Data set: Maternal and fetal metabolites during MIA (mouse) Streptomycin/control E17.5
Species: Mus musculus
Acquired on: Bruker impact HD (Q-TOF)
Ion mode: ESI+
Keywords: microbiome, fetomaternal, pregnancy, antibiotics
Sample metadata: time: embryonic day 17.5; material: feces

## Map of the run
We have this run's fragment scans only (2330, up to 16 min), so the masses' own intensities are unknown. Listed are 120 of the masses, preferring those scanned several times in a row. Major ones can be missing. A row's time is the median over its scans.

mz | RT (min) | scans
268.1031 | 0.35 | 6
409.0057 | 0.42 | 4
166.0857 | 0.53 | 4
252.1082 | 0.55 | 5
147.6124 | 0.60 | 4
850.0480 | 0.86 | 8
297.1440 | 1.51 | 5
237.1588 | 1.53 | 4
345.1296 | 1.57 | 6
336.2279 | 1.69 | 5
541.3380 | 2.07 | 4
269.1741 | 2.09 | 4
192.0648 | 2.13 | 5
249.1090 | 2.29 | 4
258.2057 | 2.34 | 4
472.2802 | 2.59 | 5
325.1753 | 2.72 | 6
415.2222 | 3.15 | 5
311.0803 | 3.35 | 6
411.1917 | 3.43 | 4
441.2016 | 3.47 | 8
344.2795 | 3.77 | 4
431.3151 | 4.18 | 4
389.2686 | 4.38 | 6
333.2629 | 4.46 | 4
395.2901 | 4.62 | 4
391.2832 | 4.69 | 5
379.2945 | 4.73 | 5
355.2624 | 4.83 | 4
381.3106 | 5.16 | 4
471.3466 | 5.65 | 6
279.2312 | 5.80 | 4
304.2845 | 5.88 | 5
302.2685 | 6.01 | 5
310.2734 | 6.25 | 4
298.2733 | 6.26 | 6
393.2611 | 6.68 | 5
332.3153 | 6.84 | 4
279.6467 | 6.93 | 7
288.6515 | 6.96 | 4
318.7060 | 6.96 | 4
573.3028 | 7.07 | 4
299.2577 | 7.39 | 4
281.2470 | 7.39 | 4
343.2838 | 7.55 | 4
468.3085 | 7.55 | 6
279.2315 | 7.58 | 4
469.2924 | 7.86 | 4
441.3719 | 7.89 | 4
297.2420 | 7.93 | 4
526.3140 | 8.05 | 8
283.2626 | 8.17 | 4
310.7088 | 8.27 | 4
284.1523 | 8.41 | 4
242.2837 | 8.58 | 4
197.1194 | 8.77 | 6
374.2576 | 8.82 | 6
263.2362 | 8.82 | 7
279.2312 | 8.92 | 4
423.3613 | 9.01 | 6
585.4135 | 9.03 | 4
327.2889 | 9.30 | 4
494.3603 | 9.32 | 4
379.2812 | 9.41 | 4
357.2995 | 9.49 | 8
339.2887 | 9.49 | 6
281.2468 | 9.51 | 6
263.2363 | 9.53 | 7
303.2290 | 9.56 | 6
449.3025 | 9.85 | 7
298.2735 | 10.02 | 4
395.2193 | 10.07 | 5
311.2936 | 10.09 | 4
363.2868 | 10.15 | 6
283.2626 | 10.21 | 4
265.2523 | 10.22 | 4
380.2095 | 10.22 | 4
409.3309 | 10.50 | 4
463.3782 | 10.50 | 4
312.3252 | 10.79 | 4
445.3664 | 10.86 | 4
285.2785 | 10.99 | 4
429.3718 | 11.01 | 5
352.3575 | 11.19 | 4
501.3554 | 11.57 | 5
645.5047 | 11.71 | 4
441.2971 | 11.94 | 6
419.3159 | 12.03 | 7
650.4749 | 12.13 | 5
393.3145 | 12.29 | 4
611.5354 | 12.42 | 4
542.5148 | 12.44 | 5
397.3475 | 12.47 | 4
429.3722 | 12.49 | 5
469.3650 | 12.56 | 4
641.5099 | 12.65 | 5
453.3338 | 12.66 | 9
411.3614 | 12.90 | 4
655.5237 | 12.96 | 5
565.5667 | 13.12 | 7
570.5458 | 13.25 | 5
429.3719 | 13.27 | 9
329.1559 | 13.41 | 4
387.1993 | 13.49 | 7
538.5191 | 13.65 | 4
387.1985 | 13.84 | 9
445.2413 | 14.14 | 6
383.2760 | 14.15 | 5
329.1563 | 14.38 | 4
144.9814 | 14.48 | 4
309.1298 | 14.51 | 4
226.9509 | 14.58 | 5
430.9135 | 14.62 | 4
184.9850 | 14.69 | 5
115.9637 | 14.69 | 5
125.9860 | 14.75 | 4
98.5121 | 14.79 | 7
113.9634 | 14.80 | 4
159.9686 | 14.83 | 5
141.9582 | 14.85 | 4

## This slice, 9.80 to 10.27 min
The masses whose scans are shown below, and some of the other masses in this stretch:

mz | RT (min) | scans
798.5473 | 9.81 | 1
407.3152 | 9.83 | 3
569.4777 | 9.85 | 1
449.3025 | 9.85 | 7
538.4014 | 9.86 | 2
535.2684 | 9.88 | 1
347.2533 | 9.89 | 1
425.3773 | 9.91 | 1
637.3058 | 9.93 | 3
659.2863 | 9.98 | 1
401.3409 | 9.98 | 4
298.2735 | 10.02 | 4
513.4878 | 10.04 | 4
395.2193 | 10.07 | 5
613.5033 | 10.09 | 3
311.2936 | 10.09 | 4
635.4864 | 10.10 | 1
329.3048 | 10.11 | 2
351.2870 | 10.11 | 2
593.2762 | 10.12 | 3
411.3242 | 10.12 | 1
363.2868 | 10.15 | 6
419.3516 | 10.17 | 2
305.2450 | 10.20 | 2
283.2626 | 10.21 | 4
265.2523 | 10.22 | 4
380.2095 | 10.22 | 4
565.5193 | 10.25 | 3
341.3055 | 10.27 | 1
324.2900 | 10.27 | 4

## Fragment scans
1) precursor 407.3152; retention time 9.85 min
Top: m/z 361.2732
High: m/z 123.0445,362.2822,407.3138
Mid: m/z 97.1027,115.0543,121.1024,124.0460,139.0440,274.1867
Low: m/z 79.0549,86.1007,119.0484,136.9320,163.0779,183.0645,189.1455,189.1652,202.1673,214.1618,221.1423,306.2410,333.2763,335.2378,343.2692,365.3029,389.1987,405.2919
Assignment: Ion formula C25H43O4+; adduct and structure open. Confidence 0.94.

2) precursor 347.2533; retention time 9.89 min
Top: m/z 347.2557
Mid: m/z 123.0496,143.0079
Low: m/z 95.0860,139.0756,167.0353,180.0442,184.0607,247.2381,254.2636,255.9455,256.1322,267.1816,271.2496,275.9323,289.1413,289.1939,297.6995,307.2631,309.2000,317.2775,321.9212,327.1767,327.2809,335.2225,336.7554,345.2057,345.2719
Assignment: By mass alone: 139.0756 C8H11O2+, 95.0860 C7H11+. Formula: undetermined. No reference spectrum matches.

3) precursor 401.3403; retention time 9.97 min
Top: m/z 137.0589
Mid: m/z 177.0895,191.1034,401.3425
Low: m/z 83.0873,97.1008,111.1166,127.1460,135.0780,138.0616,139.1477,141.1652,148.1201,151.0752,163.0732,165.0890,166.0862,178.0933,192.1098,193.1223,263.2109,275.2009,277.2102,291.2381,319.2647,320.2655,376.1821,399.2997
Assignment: Ion C27H45O2+, likely [M+H]+ of C27H44O2; structure open. Confidence 0.76. Likely class: Prenol lipids. This scan alone may not settle the call.
Structure candidates for C27H44O2 [M+H]+, most likely first: CC(=CCCC(C)CCCC1(C)CCc2cc(O)cc(C)c2O1)CCCC(C)C: 0.29; C=C(CCCC(C)CCCC(C)CCCC(C)C)CCC1=CC(=O)C=C(C)C1=O: 0.04; other: 0.67

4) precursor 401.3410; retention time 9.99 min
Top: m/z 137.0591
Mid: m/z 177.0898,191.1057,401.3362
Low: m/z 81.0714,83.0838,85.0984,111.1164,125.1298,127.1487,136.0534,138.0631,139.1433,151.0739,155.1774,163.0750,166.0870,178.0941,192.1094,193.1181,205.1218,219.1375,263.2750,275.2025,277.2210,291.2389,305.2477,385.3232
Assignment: Ion formula C27H45O2+; adduct and structure open. Confidence 0.99. Likely class: Prenol lipids.

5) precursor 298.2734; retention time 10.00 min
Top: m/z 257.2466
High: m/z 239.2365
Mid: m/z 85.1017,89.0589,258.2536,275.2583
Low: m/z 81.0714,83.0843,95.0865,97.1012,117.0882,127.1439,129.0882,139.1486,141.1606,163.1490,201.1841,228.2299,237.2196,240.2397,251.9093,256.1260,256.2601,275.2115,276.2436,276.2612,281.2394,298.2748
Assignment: Ion formula C18H36NO2+; adduct and structure open. Confidence 0.95.

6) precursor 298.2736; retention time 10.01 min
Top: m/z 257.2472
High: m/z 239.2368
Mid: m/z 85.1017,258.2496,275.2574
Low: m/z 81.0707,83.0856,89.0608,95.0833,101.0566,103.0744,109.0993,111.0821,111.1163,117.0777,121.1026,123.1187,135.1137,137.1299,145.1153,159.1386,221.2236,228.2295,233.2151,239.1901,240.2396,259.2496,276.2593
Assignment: Ion formula C18H36NO2+; adduct and structure open. Confidence 0.95.

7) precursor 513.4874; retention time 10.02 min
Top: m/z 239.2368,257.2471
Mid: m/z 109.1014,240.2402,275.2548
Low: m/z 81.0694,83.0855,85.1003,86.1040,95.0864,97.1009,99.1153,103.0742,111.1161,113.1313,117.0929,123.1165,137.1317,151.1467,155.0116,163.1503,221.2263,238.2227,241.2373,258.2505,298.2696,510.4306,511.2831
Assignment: Ion formula C32H65O4+; adduct and structure open. Confidence 0.96.

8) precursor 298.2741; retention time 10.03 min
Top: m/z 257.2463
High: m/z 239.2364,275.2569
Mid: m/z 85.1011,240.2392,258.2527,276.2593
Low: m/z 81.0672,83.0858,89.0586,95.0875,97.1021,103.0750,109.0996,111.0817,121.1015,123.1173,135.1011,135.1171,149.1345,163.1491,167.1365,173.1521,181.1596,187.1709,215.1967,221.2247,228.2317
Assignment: Ion formula C18H36NO2+; adduct and structure open. Confidence 0.95.

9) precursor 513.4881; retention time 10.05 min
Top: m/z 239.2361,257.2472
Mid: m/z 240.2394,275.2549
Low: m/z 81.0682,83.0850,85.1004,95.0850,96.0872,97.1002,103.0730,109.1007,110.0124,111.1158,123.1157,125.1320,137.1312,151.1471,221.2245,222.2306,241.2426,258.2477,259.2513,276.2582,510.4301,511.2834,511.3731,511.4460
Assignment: Ion formula C32H65O4+; adduct and structure open. Confidence 1.00. Likely class: Fatty Acyls.

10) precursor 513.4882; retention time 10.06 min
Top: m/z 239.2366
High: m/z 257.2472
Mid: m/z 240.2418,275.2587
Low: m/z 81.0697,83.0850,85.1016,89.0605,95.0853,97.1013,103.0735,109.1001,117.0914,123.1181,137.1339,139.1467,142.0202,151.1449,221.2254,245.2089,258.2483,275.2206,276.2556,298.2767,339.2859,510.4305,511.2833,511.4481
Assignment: Ion formula C32H65O4+; adduct and structure open. Confidence 0.96.

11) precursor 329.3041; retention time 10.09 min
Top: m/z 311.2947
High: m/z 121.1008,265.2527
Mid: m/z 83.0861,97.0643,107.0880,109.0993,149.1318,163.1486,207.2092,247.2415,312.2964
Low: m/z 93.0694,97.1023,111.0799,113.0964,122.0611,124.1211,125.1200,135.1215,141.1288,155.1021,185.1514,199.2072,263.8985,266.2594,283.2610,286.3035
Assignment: Ion C20H41O3+, likely [M+H]+ of C20H40O3; structure open. Confidence 0.91. Likely class: Fatty Acyls.
Structure candidates for C20H40O3 [M+H]+, most likely first: ethyl 12-hydroxyoctadecanoate, CCCCCCC(O)CCCCCCCCCCC(=O)OCC: 0.09; ethyl 10-hydroxyoctadecanoate, CCCCCCCCC(O)CCCCCCCCC(=O)OCC: 0.07; ethyl 9-hydroxyoctadecanoate, CCCCCCCCCC(O)CCCCCCCC(=O)OCC: 0.06; other: 0.78

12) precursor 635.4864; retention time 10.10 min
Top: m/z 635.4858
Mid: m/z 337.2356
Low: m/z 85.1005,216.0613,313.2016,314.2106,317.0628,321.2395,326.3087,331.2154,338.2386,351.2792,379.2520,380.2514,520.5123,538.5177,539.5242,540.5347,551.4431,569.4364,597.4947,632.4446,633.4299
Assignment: Tentative composition C36H68NaO7+.

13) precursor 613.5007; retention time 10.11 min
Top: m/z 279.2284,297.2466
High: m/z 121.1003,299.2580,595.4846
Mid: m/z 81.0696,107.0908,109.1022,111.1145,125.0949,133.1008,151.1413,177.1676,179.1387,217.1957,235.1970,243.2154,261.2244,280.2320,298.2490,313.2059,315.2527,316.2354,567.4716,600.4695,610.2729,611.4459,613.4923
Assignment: Ion formula C36H69O7+; adduct and structure open. This scan alone may not settle the call. Much of the strong signal is not assigned to this ion.

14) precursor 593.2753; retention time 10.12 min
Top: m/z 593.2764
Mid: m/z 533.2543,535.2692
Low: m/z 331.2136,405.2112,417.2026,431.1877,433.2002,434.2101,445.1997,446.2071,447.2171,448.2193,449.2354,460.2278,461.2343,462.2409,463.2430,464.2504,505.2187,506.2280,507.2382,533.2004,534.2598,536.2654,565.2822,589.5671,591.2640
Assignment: Precursor loses C2H4O2 to 533.2543, C5H8O4 to 461.2343, C6H10O4 to 447.2171. Tentative composition C35H37N4O5+. Confidence 0.60. Likely class: Tetrapyrroles and derivatives.

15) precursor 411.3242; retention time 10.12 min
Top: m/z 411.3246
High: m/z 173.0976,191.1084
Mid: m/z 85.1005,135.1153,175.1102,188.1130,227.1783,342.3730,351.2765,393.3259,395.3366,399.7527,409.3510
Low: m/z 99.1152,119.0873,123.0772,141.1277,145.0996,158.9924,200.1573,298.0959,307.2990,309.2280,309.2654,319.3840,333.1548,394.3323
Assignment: Ion formula C28H43O2+; adduct and structure open. This scan alone may not settle the call.

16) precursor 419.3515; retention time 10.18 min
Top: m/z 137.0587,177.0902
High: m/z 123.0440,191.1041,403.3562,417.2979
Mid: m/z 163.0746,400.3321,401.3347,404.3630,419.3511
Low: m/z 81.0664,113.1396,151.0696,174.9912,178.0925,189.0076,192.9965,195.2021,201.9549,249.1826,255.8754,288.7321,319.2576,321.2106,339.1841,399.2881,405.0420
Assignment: By mass alone: 123.0440 C7H7O2+. Ranked ion formulas (unconfirmed): C27H47O3+ 0.74. Top candidate: [M+H]+ of C27H46O3. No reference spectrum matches.

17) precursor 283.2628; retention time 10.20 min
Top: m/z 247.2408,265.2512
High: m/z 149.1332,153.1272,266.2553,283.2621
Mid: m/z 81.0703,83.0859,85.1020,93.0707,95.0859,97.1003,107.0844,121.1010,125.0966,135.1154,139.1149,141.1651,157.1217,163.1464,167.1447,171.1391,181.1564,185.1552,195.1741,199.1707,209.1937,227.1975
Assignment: Ion formula C18H35O2+; adduct and structure open. Confidence 1.00.

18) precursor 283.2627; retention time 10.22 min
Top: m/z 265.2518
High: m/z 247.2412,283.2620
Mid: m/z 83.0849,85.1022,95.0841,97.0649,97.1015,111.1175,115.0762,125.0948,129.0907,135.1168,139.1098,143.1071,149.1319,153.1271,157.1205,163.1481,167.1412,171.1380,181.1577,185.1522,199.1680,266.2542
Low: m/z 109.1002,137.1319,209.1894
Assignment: Ion formula C18H35O2+; adduct and structure open. Confidence 1.00.

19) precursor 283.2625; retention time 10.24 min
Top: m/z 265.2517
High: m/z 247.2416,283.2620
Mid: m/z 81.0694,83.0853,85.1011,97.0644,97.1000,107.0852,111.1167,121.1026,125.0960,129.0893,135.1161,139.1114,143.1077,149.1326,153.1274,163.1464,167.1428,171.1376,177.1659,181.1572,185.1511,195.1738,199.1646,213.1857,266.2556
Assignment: Ion formula C18H35O2+; adduct and structure open. Confidence 1.00.

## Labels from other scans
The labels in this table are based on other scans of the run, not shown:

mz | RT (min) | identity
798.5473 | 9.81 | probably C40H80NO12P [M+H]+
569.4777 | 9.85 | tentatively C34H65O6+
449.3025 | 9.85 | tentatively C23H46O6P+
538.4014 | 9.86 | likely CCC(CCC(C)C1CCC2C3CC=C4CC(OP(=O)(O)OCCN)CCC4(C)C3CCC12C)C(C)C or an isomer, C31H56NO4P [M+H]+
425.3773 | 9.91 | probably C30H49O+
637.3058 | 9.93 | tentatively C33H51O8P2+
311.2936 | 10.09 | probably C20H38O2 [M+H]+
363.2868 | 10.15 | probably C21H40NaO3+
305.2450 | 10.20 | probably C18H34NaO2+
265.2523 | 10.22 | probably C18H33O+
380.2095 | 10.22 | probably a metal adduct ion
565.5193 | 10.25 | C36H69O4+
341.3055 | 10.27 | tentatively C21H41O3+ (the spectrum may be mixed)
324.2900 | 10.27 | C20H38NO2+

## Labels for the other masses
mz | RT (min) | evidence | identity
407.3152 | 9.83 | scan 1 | C25H43O4+
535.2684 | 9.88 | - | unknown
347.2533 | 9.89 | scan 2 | unknown
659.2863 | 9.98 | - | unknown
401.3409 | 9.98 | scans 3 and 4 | probably C27H44O2 [M+H]+
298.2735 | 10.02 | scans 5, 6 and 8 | C18H36NO2+
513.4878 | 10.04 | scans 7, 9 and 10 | C32H65O4+
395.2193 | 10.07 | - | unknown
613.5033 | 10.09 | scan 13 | probably C36H69O7+ (the spectrum may be mixed)
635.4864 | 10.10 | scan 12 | tentatively C36H68NaO7+
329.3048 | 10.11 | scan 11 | probably C20H40O3 [M+H]+
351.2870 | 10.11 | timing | probably [M+Na]+ of the molecule that gives 329.3048 (C20H40O3)
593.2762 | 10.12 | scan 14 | tentatively C35H37N4O5+
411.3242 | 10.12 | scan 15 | probably C28H43O2+
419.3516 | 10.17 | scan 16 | unknown
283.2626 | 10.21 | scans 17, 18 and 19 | C18H35O2+

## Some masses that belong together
- At 10.11 min, 2 masses probably come from one molecule, C20H40O3: 329.3048 [M+H]+ and 351.2870 [M+Na]+.